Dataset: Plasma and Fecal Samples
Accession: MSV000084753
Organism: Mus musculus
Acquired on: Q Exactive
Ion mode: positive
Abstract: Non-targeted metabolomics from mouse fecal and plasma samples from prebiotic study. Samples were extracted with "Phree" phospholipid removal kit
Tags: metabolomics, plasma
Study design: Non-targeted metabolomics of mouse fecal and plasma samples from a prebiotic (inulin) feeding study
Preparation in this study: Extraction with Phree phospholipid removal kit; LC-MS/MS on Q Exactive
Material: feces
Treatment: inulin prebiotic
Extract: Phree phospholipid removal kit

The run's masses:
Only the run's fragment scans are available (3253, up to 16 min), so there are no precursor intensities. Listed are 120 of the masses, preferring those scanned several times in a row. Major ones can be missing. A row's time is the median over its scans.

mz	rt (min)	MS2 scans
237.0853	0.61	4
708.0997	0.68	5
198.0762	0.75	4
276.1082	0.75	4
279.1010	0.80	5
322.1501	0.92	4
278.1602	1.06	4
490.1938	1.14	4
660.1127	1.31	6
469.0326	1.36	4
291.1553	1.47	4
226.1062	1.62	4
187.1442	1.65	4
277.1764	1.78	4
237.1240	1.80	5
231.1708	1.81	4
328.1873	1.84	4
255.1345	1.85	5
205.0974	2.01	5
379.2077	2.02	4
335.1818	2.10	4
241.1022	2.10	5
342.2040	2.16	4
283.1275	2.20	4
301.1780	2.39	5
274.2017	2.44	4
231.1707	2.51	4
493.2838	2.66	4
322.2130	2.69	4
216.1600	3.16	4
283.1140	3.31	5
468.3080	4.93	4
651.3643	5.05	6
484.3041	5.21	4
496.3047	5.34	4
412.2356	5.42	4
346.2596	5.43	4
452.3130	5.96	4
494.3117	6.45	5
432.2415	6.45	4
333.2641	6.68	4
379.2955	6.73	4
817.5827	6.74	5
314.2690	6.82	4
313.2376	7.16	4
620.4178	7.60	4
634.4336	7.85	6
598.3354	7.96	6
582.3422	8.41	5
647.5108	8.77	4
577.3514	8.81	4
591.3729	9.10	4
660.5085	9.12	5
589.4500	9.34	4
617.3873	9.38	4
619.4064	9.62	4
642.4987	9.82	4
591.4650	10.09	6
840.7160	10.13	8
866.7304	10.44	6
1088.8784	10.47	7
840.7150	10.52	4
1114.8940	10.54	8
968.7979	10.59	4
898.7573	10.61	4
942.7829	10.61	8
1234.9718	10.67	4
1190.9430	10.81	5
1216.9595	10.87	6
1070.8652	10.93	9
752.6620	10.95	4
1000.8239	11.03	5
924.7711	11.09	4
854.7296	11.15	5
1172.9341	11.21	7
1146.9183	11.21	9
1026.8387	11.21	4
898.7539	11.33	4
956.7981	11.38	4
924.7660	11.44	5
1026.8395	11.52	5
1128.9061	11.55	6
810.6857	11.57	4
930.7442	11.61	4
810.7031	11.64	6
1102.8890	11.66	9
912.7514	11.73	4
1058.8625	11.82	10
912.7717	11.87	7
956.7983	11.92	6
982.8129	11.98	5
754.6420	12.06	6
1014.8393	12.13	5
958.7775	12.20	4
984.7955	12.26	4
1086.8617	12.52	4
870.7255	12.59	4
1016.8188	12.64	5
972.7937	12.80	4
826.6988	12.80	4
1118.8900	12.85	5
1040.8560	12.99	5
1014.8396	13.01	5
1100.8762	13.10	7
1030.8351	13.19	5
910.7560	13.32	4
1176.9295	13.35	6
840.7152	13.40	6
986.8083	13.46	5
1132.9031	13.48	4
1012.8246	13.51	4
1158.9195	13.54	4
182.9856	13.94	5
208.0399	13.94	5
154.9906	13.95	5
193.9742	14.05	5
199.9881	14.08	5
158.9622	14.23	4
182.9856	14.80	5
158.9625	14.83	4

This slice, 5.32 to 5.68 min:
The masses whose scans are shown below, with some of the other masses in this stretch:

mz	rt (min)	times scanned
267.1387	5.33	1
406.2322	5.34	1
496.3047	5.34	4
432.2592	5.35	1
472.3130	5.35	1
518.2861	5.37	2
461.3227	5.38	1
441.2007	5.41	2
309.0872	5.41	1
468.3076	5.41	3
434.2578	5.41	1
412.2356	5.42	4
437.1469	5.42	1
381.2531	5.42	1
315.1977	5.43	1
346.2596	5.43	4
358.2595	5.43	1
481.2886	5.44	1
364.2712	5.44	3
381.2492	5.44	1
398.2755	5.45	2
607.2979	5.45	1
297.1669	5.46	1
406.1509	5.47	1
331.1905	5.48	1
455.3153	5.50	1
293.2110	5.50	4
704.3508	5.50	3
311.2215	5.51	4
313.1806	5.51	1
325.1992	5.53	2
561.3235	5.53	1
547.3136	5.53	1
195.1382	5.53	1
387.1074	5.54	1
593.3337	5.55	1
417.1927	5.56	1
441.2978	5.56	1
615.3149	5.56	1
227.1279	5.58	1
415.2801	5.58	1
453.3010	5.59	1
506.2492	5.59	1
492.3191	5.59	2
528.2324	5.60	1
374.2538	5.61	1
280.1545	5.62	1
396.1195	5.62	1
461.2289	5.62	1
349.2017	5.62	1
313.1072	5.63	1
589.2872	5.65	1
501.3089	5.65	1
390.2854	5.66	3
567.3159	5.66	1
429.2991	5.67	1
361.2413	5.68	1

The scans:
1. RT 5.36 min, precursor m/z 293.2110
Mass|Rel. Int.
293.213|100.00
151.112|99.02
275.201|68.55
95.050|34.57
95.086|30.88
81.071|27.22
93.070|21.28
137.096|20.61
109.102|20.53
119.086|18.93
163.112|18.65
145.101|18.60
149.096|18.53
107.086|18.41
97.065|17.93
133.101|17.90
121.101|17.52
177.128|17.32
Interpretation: Ion formula C18H29O3+; adduct and structure open. (p = 1.00).
Peaks:
  81.071 C6H9+
  93.070 C7H9+
  95.050 C6H7O+ (loss of C12H22O2)
  95.086 C7H11+ (loss of C11H18O3)
  97.065 C6H9O+ (loss of C12H20O2)
  107.086 C8H11+ (loss of C10H18O3)
  109.102 C8H13+ (loss of C10H16O3)
  119.086 C9H11+ (loss of C9H18O3)
  133.101 C10H13+ (loss of C8H16O3)
  137.096 C9H13O+ (loss of C9H16O2)
  145.101 C11H13+ (loss of C7H16O3)
  149.096 C10H13O+ (loss of C8H16O2)
  151.112 C10H15O+ (loss of C8H14O2)
  163.112 C11H15O+ (loss of C7H14O2)
  177.128 C12H17O+ (loss of C6H12O2)
  275.201 C18H27O2+ (loss of H2O)
  293.213 precursor

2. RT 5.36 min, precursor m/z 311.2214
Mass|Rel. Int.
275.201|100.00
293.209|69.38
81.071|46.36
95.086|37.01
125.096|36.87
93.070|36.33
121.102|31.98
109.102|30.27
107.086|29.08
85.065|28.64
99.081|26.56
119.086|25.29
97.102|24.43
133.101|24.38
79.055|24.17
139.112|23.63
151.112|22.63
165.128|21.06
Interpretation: Ion formula C18H31O4+; adduct and structure open. (p = 1.00).
Peaks:
  79.055 C6H7+
  81.071 C6H9+
  85.065 C5H9O+
  93.070 C7H9+
  95.086 C7H11+
  97.102 C7H13+
  99.081 C6H11O+
  107.086 C8H11+
  109.102 C8H13+
  119.086 C9H11+ (loss of C9H20O4)
  125.096 C8H13O+ (loss of C10H18O3)
  133.101 C10H13+ (loss of C8H18O4)
  139.112 C9H15O+ (loss of C9H16O3)
  151.112 C10H15O+ (loss of C8H16O3)
  165.128 C11H17O+ (loss of C7H14O3)
  275.201 C18H27O2+ (loss of 2 H2O)

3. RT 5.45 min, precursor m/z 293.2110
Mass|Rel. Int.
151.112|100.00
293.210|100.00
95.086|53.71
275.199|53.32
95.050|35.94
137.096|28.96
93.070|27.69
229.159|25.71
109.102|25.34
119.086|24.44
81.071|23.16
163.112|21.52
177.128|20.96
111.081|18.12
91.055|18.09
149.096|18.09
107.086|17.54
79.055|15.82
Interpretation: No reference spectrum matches. Formula: undetermined. Fragments with one fitting formula: 119.086 C9H11+, 111.081 C7H11O+, 109.102 C8H13+, 107.086 C8H11+, 95.086 C7H11+, 95.050 C6H7O+, 93.070 C7H9+, 91.055 C7H7+, 81.071 C6H9+, 79.055 C6H7+. Often a marker: 91.055 (benzyl or tropylium); isomers are possible.

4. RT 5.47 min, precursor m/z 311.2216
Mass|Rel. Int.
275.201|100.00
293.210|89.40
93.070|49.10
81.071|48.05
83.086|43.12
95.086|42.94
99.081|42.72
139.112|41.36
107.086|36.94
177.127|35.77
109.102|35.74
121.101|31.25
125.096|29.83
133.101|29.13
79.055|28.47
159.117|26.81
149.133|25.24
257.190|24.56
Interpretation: Level 4: C18H31O4+.
Peaks:
  79.055 C6H7+
  81.071 C6H9+
  83.086 C6H11+
  93.070 C7H9+
  95.086 C7H11+
  99.081 C6H11O+
  107.086 C8H11+
  109.102 C8H13+
  125.096 C8H13O+ (loss of C10H18O3)
  133.101 C10H13+ (loss of C8H18O4)
  139.112 C9H15O+ (loss of C9H16O3)
  149.133 C11H17+ (loss of C7H14O4)
  159.117 C12H15+
  177.127 C12H17O+ (loss of C6H14O3)
  257.190 C18H25O+ (loss of 3 H2O)
  275.201 C18H27O2+ (loss of 2 H2O)
  293.210 C18H29O3+ (loss of H2O)

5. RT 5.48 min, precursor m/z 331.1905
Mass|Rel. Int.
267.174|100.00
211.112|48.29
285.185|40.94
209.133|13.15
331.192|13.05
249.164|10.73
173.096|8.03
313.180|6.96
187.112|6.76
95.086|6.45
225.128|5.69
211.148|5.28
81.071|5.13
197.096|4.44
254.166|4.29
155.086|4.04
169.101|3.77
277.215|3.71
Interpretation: [M+H]+ of C20H26O4; a weak lead is 15-Hydroxy-7-oxodehydroabietic acid, CC(C)(O)c1ccc2c(c1)C(=O)CC1C(C)(C(=O)O)CCCC21C or something close to it. (p = 0.67).
Peaks:
  81.071 C6H9+
  95.086 C7H11+
  155.086 C12H11+ (loss of C8H16O4)
  173.096 C12H13O+ (loss of C8H14O3)
  187.112 C13H15O+ (loss of C7H12O3)
  197.096 C14H13O+ (loss of C6H14O3)
  209.133 C16H17+ (loss of C4H10O4)
  211.112 C15H15O+ (loss of C5H12O3)
  211.148 C16H19+ (loss of C4H8O4)
  225.128 C16H17O+ (loss of C4H10O3)
  249.164 C19H21+
  267.174 C19H23O+ (loss of CH2O2 + H2O)
  285.185 C19H25O2+ (loss of CH2O2)
  313.180 C20H25O3+ (loss of H2O)
  331.192 precursor
Chance of each structure for C20H26O4 [M+H]+:
  15-Hydroxy-7-oxodehydroabietic acid, CC(C)(O)c1ccc2c(c1)C(=O)CC1C(C)(C(=O)O)CCCC21C, p=24%
  C=C(CO)c1ccc2c(c1)C(O)CC1C(C)(C(=O)O)CCCC21C, p=12%
  other, p=64%

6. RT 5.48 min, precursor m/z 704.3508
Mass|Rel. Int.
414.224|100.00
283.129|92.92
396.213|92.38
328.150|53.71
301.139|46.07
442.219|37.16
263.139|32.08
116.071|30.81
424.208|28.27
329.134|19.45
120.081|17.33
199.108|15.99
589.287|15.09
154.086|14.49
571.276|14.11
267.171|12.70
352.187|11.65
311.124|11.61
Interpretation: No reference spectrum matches. Formula: undetermined. Fragments with one fitting formula: 120.081 C8H10N+, 116.071 C5H10NO2+. Often a marker: 120.081 (phenylalanine immonium); isomers are possible.

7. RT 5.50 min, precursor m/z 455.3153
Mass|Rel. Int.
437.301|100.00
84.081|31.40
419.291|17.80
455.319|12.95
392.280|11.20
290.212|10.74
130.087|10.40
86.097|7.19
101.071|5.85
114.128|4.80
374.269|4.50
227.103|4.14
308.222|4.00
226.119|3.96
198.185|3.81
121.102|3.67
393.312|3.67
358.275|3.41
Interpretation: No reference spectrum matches. Formula: undetermined. Fragments with one fitting formula: 130.087 C6H12NO2+, 101.071 C4H9N2O+, 86.097 C5H12N+, 84.081 C5H10N+. Often a marker: 84.081 (lysine or pipecolate immonium); isomers are possible.

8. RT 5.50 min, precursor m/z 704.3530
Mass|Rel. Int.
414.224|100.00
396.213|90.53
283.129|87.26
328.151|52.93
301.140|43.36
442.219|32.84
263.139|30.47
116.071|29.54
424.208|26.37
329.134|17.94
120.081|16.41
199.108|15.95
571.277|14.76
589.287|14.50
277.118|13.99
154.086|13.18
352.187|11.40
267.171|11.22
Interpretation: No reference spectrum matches. Formula: undetermined. Fragments with one fitting formula: 120.081 C8H10N+, 116.071 C5H10NO2+. Often a marker: 120.081 (phenylalanine immonium); isomers are possible.

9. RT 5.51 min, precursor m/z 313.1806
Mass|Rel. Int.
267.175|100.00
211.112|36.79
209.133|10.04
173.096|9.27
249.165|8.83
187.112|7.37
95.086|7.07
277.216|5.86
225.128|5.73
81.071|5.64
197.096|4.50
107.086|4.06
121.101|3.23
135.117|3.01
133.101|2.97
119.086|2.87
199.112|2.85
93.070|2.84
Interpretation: Comes out with scan 5, and the two masses fit one molecule, C20H26O4, as [M+H]+ there and [M+H-H2O]+ here. That would make the ion C20H25O3+.
Peaks:
  81.071 C6H9+
  95.086 C7H11+
  107.086 C8H11+
  173.096 C12H13O+ (loss of C8H12O2)
  187.112 C13H15O+ (loss of C7H10O2)
  197.096 C14H13O+ (loss of C6H12O2)
  209.133 C16H17+ (loss of C4H8O3)
  211.112 C15H15O+ (loss of C5H10O2)
  225.128 C16H17O+ (loss of C4H8O2)
  249.165 C19H21+ (loss of CH2O2 + H2O)
  267.175 C19H23O+ (loss of CH2O2)

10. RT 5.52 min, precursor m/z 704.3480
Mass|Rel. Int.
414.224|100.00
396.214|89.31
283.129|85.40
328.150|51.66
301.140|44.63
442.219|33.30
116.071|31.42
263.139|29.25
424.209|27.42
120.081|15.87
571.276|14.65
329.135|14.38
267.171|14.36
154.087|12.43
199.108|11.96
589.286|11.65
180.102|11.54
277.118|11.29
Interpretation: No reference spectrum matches. Formula: undetermined. Fragments with one fitting formula: 154.087 C8H12NO2+, 120.081 C8H10N+, 116.071 C5H10NO2+. Often a marker: 120.081 (phenylalanine immonium); isomers are possible.

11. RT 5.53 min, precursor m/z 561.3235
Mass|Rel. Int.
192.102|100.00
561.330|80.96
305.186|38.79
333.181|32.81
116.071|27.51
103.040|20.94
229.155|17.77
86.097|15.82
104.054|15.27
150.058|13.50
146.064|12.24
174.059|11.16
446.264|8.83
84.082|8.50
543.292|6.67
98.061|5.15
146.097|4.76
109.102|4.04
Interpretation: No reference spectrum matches. Formula: undetermined. Fragments with one fitting formula: 116.071 C5H10NO2+, 103.040 C4H7O3+, 98.061 C5H8NO+, 86.097 C5H12N+, 84.082 C5H10N+. Often a marker: 86.097 (leucine or isoleucine immonium); isomers are possible.

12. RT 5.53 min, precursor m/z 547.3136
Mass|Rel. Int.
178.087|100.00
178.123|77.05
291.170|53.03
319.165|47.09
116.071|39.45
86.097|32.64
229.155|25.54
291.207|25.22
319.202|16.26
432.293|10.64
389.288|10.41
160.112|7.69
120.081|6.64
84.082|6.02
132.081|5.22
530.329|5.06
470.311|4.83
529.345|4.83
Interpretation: Likely formula C28H42N4O7 ([M+H]+, ion C28H43N4O7+). (p = 0.91).
Peaks:
  84.082 C5H10N+
  86.097 C5H12N+
  116.071 C5H10NO2+
  120.081 C8H10N+
  132.081 C9H10N+
  160.112 C11H14N+
  178.087 C10H12NO2+
  178.123 C11H16NO+
  229.155 C11H21N2O3+
  291.170 C16H23N2O3+
  291.207 C17H27N2O2+
  319.165 C17H23N2O4+
  319.202 C18H27N2O3+

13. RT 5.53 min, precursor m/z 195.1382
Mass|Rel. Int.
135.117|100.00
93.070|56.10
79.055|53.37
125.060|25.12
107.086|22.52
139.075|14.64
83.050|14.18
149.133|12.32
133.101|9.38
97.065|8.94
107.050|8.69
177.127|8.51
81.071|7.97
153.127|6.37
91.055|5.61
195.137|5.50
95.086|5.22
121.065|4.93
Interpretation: Ion formula C12H19O2+; adduct and structure open. (p = 1.00).
Peaks:
  79.055 C6H7+ (loss of C6H12O2)
  81.071 C6H9+ (loss of C6H10O2)
  83.050 C5H7O+ (loss of C7H12O)
  91.055 C7H7+ (loss of C5H12O2)
  93.070 C7H9+ (loss of C5H10O2)
  95.086 C7H11+ (loss of C5H8O2)
  97.065 C6H9O+ (loss of C6H10O)
  107.050 C7H7O+ (loss of C5H12O)
  107.086 C8H11+ (loss of C4H8O2)
  121.065 C8H9O+ (loss of C4H10O)
  125.060 C7H9O2+ (loss of C5H10)
  133.101 C10H13+ (loss of C2H6O2)
  135.117 C10H15+ (loss of C2H4O2)
  139.075 C8H11O2+ (loss of C4H8)
  149.133 C11H17+ (loss of CH2O2)
  153.127 C10H17O+ (loss of C2H2O)
  177.127 C12H17O+ (loss of H2O)
  195.137 precursor

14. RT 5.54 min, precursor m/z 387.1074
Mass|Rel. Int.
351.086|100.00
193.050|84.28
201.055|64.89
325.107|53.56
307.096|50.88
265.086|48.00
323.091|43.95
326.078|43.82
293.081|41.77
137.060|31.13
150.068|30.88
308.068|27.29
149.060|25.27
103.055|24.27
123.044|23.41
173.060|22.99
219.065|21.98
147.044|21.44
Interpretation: [M+H]+ of C20H18O8; a weak lead is DCA-CC, COc1cc(C2Oc3c(OC)cc(C=CC(=O)O)cc3C2C(=O)O)ccc1O or something close to it. (p = 0.69).
Peaks:
  103.055 C8H7+
  123.044 C7H7O2+
  137.060 C8H9O2+
  147.044 C9H7O2+
  149.060 C9H9O2+
  150.068 C9H10O2+•
  173.060 C11H9O2+
  193.050 C10H9O4+ (loss of C10H10O4)
  201.055 C12H9O3+ (loss of C8H10O5)
  219.065 C12H11O4+ (loss of C8H8O4)
  265.086 C17H13O3+ (loss of C3H6O5)
  293.081 C18H13O4+ (loss of C2H6O4)
  307.096 C19H15O4+ (loss of CH4O4)
  308.068 C18H12O5+•
  323.091 C19H15O5+ (loss of CH2O2 + H2O)
  325.107 C19H17O5+ (loss of CH2O3)
  326.078 C18H14O6+•
  351.086 C20H15O6+ (loss of 2 H2O)
Chance of each structure for C20H18O8 [M+H]+:
  DCA-CC, COc1cc(C2Oc3c(OC)cc(C=CC(=O)O)cc3C2C(=O)O)ccc1O, p=15%
  COc1cc(C=C(C(=O)O)C(=Cc2ccc(O)c(OC)c2)C(=O)O)ccc1O, p=12%
  other, p=73%

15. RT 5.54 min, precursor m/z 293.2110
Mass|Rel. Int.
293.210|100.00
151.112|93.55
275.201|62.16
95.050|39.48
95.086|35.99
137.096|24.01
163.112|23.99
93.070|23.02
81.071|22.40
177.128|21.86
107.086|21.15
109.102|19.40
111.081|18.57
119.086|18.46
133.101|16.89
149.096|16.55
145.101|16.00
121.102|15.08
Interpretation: Ion formula C18H29O3+; adduct and structure open. (p = 1.00).
Peaks:
  81.071 C6H9+
  93.070 C7H9+
  95.050 C6H7O+ (loss of C12H22O2)
  95.086 C7H11+ (loss of C11H18O3)
  107.086 C8H11+ (loss of C10H18O3)
  109.102 C8H13+ (loss of C10H16O3)
  111.081 C7H11O+ (loss of C11H18O2)
  119.086 C9H11+ (loss of C9H18O3)
  133.101 C10H13+ (loss of C8H16O3)
  137.096 C9H13O+ (loss of C9H16O2)
  145.101 C11H13+ (loss of C7H16O3)
  149.096 C10H13O+ (loss of C8H16O2)
  151.112 C10H15O+ (loss of C8H14O2)
  163.112 C11H15O+ (loss of C7H14O2)
  177.128 C12H17O+ (loss of C6H12O2)
  275.201 C18H27O2+ (loss of H2O)
  293.210 precursor

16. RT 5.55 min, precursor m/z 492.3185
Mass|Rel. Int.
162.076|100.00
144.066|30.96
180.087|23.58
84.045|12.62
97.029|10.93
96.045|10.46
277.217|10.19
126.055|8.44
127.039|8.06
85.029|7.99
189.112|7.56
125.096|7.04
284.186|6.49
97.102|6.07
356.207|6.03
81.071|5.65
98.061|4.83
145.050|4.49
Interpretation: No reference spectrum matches. Tentative formulas, best first: C24H46NO9+, score 0.23. Fragments with one fitting formula: 144.066 C6H10NO3+, 127.039 C6H7O3+, 126.055 C6H8NO2+, 125.096 C8H13O+, 97.102 C7H13+, 97.029 C5H5O2+, 96.045 C5H6NO+, 85.029 C4H5O2+, 84.045 C4H6NO+, 81.071 C6H9+.

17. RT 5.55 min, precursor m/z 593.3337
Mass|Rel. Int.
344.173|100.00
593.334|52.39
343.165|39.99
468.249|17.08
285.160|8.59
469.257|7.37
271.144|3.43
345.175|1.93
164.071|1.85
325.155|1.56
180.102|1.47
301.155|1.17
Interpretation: Likely formula C33H44N4O6 ([M+H]+, ion C33H45N4O6+). (p = 0.74). Likely class: Tetrapyrroles and derivatives.
Peaks:
  285.160 C17H21N2O2+
  343.165 C19H23N2O4+
  344.173 C19H24N2O4+•
  468.249 C26H34N3O5+ (loss of C7H11NO)
  593.334 precursor
Chance of each structure for C33H44N4O6 [M+H]+:
  CCC1=C(C)C(Cc2[nH]c(C=C3N=C(CC4NC(=O)C(C)C4CC)C(C)=C3CCC(=O)O)c(CCC(=O)O)c2C)NC1=O (in silico), p=16%
  other, p=84%

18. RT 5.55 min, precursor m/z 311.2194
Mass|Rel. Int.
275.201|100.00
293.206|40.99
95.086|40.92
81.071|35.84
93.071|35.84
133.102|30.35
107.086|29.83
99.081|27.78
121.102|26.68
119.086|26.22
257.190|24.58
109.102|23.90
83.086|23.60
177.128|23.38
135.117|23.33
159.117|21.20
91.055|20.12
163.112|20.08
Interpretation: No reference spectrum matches. Formula: undetermined. Fragments with one fitting formula: 109.102 C8H13+, 107.086 C8H11+, 99.081 C6H11O+, 95.086 C7H11+, 93.071 C7H9+, 91.055 C7H7+, 83.086 C6H11+, 81.071 C6H9+. Often a marker: 91.055 (benzyl or tropylium); isomers are possible.

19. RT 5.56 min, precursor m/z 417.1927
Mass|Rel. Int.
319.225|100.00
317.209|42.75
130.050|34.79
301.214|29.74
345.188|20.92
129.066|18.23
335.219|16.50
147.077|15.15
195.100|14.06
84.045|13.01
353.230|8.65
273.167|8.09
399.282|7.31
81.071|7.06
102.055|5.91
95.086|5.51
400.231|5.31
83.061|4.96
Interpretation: Likely formula C18H34O7S ([M+Na]+, ion C18H34NaO7S+). (p = 0.75).
Peaks:
  81.071 C6H9+
  95.086 C7H11+
  195.100 C9H16NaO3+
  273.167 C12H26NaO5+ (loss of C6H8O2S)
  319.225 C18H32NaO3+ (loss of H2O4S)
  335.219 C18H32NaO4+ (loss of H2O3S)
  345.188 C15H30NaO7+ (loss of C3H4S)
  353.230 C18H34NaO5+ (loss of O2S)
Chance of each structure for C18H34O7S [M+Na]+:
  8-(3-octyloxiran-2-yl)-8-sulfooctaneperoxoic acid, CCCCCCCCC1OC1C(CCCCCCC(=O)OO)S(=O)(=O)O, p=5%
  8-[3-(1-sulfooctyl)oxiran-2-yl]octaneperoxoic acid, CCCCCCCC(C1OC1CCCCCCCC(=O)OO)S(=O)(=O)O, p=4%
  10-hydroxy-11-(3-pentyloxiran-2-yl)-9-sulfoundecanoic acid, CCCCCC1OC1CC(O)C(CCCCCCCC(=O)O)S(=O)(=O)O, p=3%
  CCCCCC(O)C=CC(O)C(CCCCCCCC(=O)O)S(=O)(=O)O (in silico), p=3%
  other, p=85%

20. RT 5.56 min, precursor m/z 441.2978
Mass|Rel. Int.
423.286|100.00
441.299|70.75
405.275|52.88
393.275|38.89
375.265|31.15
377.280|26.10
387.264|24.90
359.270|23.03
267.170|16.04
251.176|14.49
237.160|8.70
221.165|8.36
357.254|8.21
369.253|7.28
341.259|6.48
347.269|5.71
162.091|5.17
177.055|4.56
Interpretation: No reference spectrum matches. Tentative formulas, best first: C23H41N2O6+, score 0.43.

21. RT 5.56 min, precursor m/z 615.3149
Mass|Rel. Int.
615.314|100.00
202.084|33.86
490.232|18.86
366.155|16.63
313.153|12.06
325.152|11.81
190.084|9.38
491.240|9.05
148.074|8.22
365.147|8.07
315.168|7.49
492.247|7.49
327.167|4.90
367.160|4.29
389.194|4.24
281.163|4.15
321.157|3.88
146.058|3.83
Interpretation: Comes out with scan 17, and the two masses fit one molecule, C33H44N4O6, as [M+H]+ there and [M+Na]+ here. Tentatively Urobilinogen, CCC1=C(C)C(Cc2[nH]c(Cc3[nH]c(CC4NC(=O)C(C)=C4CC)c(C)c3CCC(=O)O)c(CCC(=O)O)c2C)NC1=O (C33H44N4O6, [M+Na]+). (p = 0.63). Likely class: Tetrapyrroles and derivatives.
Peaks:
  146.058 C7H9NNaO+
  148.074 C7H11NNaO+
  190.084 C9H13NNaO2+
  202.084 C10H13NNaO2+
  389.194 C20H30NaO6+
  490.232 C26H33N3NaO5+ (loss of C7H11NO)
  491.240 C28H36NaO6+ (loss of C5H8N4)
  492.247 C26H35N3NaO5+ (loss of C7H9NO)
  615.314 precursor
Chance of each structure for C33H44N4O6 [M+Na]+:
  Urobilinogen, CCC1=C(C)C(Cc2[nH]c(Cc3[nH]c(CC4NC(=O)C(C)=C4CC)c(C)c3CCC(=O)O)c(CCC(=O)O)c2C)NC1=O, p=63%
  CCC1=C(C)C(Cc2[nH]c(Cc3[nH]c(CC4NC(=O)C(CC)=C4C)c(C)c3CCC(=O)O)c(CCC(=O)O)c2C)NC1=O, p=4%
  other, p=33%

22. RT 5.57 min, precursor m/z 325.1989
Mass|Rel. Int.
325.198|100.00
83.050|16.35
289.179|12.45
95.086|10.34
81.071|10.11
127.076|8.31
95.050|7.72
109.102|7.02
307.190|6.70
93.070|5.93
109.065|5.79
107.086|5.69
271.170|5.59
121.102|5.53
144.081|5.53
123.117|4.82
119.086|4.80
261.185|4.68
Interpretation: Tentatively the lipid FA 16:1;O3 (C16H30O5, [M+Na]+). This ion alone may not settle the call. (p = 0.58).
Peaks:
  81.071 C6H9+
  83.050 C5H7O+
  93.070 C7H9+
  95.050 C6H7O+
  95.086 C7H11+
  107.086 C8H11+
  109.065 C7H9O+
  109.102 C8H13+
  119.086 C9H11+
  123.117 C9H15+
  127.076 C7H11O2+ (loss of C9H19NaO3)
  307.190 C16H28NaO4+ (loss of H2O)
  325.198 precursor

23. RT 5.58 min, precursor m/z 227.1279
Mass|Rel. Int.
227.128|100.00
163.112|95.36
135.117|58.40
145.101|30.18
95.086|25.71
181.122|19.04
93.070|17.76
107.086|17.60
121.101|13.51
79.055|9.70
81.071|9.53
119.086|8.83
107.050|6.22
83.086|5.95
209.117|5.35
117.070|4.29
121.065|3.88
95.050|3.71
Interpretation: Ion formula C12H19O4+; adduct and structure open. (p = 1.00).
Peaks:
  79.055 C6H7+ (loss of C6H12O4)
  81.071 C6H9+ (loss of C6H10O4)
  83.086 C6H11+ (loss of C6H8O4)
  93.070 C7H9+ (loss of C5H10O4)
  95.086 C7H11+ (loss of C5H8O4)
  107.050 C7H7O+ (loss of C5H12O3)
  107.086 C8H11+ (loss of C4H8O4)
  117.070 C9H9+
  119.086 C9H11+ (loss of C3H8O4)
  121.065 C8H9O+ (loss of C4H10O3)
  135.117 C10H15+ (loss of C2H4O4)
  145.101 C11H13+
  163.112 C11H15O+ (loss of CH2O2 + H2O)
  181.122 C11H17O2+ (loss of CH2O2)
  209.117 C12H17O3+ (loss of H2O)
  227.128 precursor

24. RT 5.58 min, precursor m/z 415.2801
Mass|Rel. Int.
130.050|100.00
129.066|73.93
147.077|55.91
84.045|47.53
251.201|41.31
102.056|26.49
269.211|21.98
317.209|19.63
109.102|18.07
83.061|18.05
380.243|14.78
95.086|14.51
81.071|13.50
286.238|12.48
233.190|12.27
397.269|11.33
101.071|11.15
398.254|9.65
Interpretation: Likely formula C21H38N2O6 ([M+H]+, ion C21H39N2O6+). (p = 0.98).
Peaks:
  81.071 C6H9+
  83.061 C4H7N2+
  84.045 C4H6NO+
  95.086 C7H11+
  101.071 C4H9N2O+
  102.056 C4H8NO2+
  109.102 C8H13+
  129.066 C5H9N2O2+
  130.050 C5H8NO3+
  147.077 C5H11N2O3+
  233.190 C16H25O+ (loss of C5H14N2O5)
  251.201 C16H27O2+ (loss of C5H12N2O4)
  269.211 C16H29O3+ (loss of C5H10N2O3)
  286.238 C16H32NO3+ (loss of C5H7NO3)
  317.209 C15H29N2O5+ (loss of C6H10O)
  380.243 C21H34NO5+ (loss of H2O + NH3)
  397.269 C21H37N2O5+ (loss of H2O)
  398.254 C21H36NO6+ (loss of NH3)
Chance of each structure for C21H38N2O6 [M+H]+:
  NC(=O)CCC(NC(=O)CCCCCCCCCCCCCCC(=O)O)C(=O)O, p=11%
  NC(=O)CCC(NC(=O)CCCCCCCC(=O)CCCCCCCO)C(=O)O (in silico), p=10%
  NC(=O)CCC(NC(=O)CCCCCCCCC(=O)CCCCCCO)C(=O)O (in silico), p=8%
  other, p=71%

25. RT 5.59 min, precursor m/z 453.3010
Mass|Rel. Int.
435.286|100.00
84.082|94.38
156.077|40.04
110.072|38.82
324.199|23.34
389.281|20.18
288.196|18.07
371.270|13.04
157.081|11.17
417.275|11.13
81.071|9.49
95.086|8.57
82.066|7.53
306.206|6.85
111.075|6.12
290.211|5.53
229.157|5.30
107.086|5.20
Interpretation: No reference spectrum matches. Formula: undetermined. Fragments with one fitting formula: 156.077 C6H10N3O2+, 107.086 C8H11+, 95.086 C7H11+, 84.082 C5H10N+, 82.066 C5H8N+, 81.071 C6H9+. Often a marker: 84.082 (lysine or pipecolate immonium); isomers are possible.

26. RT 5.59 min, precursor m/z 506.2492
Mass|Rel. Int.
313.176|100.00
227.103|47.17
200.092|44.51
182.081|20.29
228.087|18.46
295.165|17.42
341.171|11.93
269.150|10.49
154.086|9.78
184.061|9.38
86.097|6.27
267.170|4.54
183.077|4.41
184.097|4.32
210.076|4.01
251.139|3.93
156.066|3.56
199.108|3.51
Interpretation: Likely formula C25H35N3O8 ([M+H]+, ion C25H36N3O8+). This ion alone may not settle the call. (p = 0.83).
Peaks:
  86.097 C5H12N+
  154.086 C8H12NO2+
  182.081 C9H12NO3+
  183.077 C8H11N2O3+
  184.061 C8H10NO4+
  184.097 C9H14NO3+
  200.092 C9H14NO4+
  210.076 C10H12NO4+
  227.103 C10H15N2O4+
  228.087 C10H14NO5+
  267.170 C14H23N2O3+
  269.150 C13H21N2O4+
  295.165 C15H23N2O4+
  313.176 C15H25N2O5+ (loss of C10H11NO3)
  341.171 C16H25N2O6+ (loss of C9H11NO2)

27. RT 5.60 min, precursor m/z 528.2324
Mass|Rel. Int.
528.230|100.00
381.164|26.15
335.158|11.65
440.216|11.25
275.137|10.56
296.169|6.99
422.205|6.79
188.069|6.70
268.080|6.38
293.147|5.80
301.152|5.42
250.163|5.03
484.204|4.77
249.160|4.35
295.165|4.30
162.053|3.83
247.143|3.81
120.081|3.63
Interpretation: Elutes with scan 26, and together they fit one molecule, C25H35N3O8, as [M+H]+ there and [M+Na]+ here. So this ion is probably C25H35N3NaO8+.
Peaks:
  120.081 C8H10N+
  162.053 C7H9NNaO2+
  188.069 C9H11NNaO2+
  247.143 C12H20N2NaO2+
  249.160 C14H21N2O2+
  268.080 C10H15NNaO6+
  275.137 C13H20N2NaO3+
  293.147 C13H22N2NaO4+
  295.165 C15H23N2O4+
  301.152 C15H22N2NaO3+
  335.158 C15H24N2NaO5+ (loss of C10H11NO3)
  381.164 C16H26N2NaO7+ (loss of C9H9NO)
  422.205 C22H29N3NaO4+ (loss of C3H6O4)
  440.216 C22H31N3NaO5+ (loss of C3H4O3)
  528.230 precursor

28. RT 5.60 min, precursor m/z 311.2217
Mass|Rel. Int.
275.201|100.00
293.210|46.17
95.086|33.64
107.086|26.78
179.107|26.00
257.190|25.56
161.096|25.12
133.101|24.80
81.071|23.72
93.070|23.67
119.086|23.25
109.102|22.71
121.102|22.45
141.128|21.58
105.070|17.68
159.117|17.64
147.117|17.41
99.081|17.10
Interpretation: Ion formula C18H31O4+; adduct and structure open. (p = 1.00).
Peaks:
  81.071 C6H9+
  93.070 C7H9+
  95.086 C7H11+
  99.081 C6H11O+
  105.070 C8H9+
  107.086 C8H11+
  109.102 C8H13+
  119.086 C9H11+ (loss of C9H20O4)
  133.101 C10H13+ (loss of C8H18O4)
  141.128 C9H17O+ (loss of C9H14O3)
  147.117 C11H15+ (loss of C7H16O4)
  159.117 C12H15+
  161.096 C11H13O+
  179.107 C11H15O2+ (loss of C7H16O2)
  257.190 C18H25O+ (loss of 3 H2O)
  275.201 C18H27O2+ (loss of 2 H2O)

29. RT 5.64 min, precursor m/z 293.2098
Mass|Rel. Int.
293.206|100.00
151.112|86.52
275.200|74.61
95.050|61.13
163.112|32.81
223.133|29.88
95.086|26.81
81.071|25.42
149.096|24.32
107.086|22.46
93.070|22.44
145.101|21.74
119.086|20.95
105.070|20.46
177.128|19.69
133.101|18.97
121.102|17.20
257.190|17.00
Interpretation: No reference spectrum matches. Formula: undetermined. Mass differences fit H2O to 275.200, 2 H2O to 257.190. Fragments with one fitting formula: 145.101 C11H13+, 133.101 C10H13+, 119.086 C9H11+, 107.086 C8H11+, 105.070 C8H9+, 95.086 C7H11+, 95.050 C6H7O+, 93.070 C7H9+, 81.071 C6H9+.

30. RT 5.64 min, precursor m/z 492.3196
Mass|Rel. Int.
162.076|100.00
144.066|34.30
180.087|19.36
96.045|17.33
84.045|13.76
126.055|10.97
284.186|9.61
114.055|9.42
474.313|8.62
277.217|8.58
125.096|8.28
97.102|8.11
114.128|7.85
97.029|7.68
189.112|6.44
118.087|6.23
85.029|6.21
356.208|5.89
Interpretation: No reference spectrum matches. Formula: undetermined. Fragments with one fitting formula: 144.066 C6H10NO3+, 126.055 C6H8NO2+, 125.096 C8H13O+, 118.087 C5H12NO2+, 114.128 C7H16N+, 114.055 C5H8NO2+, 97.102 C7H13+, 97.029 C5H5O2+, 96.045 C5H6NO+, 85.029 C4H5O2+, 84.045 C4H6NO+.

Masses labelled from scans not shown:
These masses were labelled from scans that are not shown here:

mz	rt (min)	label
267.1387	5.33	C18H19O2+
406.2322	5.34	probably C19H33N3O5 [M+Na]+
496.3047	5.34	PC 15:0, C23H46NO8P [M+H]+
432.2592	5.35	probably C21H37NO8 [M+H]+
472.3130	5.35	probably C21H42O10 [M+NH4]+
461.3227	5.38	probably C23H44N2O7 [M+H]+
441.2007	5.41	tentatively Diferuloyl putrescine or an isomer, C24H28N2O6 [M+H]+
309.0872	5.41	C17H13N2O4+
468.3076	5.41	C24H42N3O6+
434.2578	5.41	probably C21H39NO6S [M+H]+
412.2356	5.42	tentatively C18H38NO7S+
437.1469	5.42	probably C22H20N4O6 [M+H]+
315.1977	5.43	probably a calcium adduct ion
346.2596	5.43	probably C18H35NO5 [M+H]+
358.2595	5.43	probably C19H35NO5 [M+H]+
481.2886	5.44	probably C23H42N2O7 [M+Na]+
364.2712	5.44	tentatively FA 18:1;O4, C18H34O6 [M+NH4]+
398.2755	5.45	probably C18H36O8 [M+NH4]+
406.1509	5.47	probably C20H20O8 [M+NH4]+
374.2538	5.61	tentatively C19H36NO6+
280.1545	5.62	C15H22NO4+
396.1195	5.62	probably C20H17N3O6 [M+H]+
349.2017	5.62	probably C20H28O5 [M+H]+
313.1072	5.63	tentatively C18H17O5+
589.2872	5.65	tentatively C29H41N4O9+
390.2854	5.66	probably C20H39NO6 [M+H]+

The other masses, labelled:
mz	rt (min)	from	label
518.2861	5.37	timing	probably [M+Na]+ of the molecule that gives 496.3047 (PC 15:0)
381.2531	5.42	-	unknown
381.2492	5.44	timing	probably [M+H]+ of the molecule that gives 398.2755 (C18H36O8)
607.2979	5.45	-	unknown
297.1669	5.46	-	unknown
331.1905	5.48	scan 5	tentatively 15-Hydroxy-7-oxodehydroabietic acid or an isomer, C20H26O4 [M+H]+
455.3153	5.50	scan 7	unknown
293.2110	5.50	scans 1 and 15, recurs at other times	C18H29O3+ (perhaps background, or a peak's tail)
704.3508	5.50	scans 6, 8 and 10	unknown
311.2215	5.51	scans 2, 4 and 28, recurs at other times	C18H31O4+ (perhaps background, or a peak's tail)
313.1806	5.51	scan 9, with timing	probably [M+H-H2O]+ of the molecule that gives 331.1905 (tentatively 15-Hydroxy-7-oxodehydroabietic acid or an isomer)
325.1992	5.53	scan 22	tentatively FA 16:1;O3, C16H30O5 [M+Na]+
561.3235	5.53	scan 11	unknown
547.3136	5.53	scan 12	probably C28H42N4O7 [M+H]+
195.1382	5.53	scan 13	C12H19O2+
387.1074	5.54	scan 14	tentatively DCA-CC or an isomer, C20H18O8 [M+H]+
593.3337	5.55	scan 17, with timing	probably [M+H]+ of the molecule that gives 615.3149 (tentatively Urobilinogen)
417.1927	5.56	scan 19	probably C18H34O7S [M+Na]+
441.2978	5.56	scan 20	unknown
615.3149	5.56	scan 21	tentatively Urobilinogen, C33H44N4O6 [M+Na]+
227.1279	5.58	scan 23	C12H19O4+
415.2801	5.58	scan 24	probably C21H38N2O6 [M+H]+
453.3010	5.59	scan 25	unknown
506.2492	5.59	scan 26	probably C25H35N3O8 [M+H]+
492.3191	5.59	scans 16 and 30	unknown
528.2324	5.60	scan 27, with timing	probably [M+Na]+ of the molecule that gives 506.2492 (C25H35N3O8)
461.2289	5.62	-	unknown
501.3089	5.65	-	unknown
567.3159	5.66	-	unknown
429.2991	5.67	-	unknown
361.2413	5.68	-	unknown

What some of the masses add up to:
- At 5.34 min, 2 masses probably come from one molecule, PC 15:0 (C23H46NO8P): 496.3047 [M+H]+ and 518.2861 [M+Na]+.
- At 5.45 min, 2 masses probably come from one molecule, C18H36O8: 398.2755 [M+NH4]+ and 381.2492 [M+H]+.
- At 5.48 min, 2 masses probably come from one molecule, tentatively 15-Hydroxy-7-oxodehydroabietic acid or an isomer (C20H26O4): 331.1905 [M+H]+ and 313.1806 [M+H-H2O]+.
- At 5.56 min, 2 masses probably come from one molecule, tentatively Urobilinogen (C33H44N4O6): 615.3149 [M+Na]+ and 593.3337 [M+H]+.
- At 5.59 min, 2 masses probably come from one molecule, C25H35N3O8: 506.2492 [M+H]+ and 528.2324 [M+Na]+.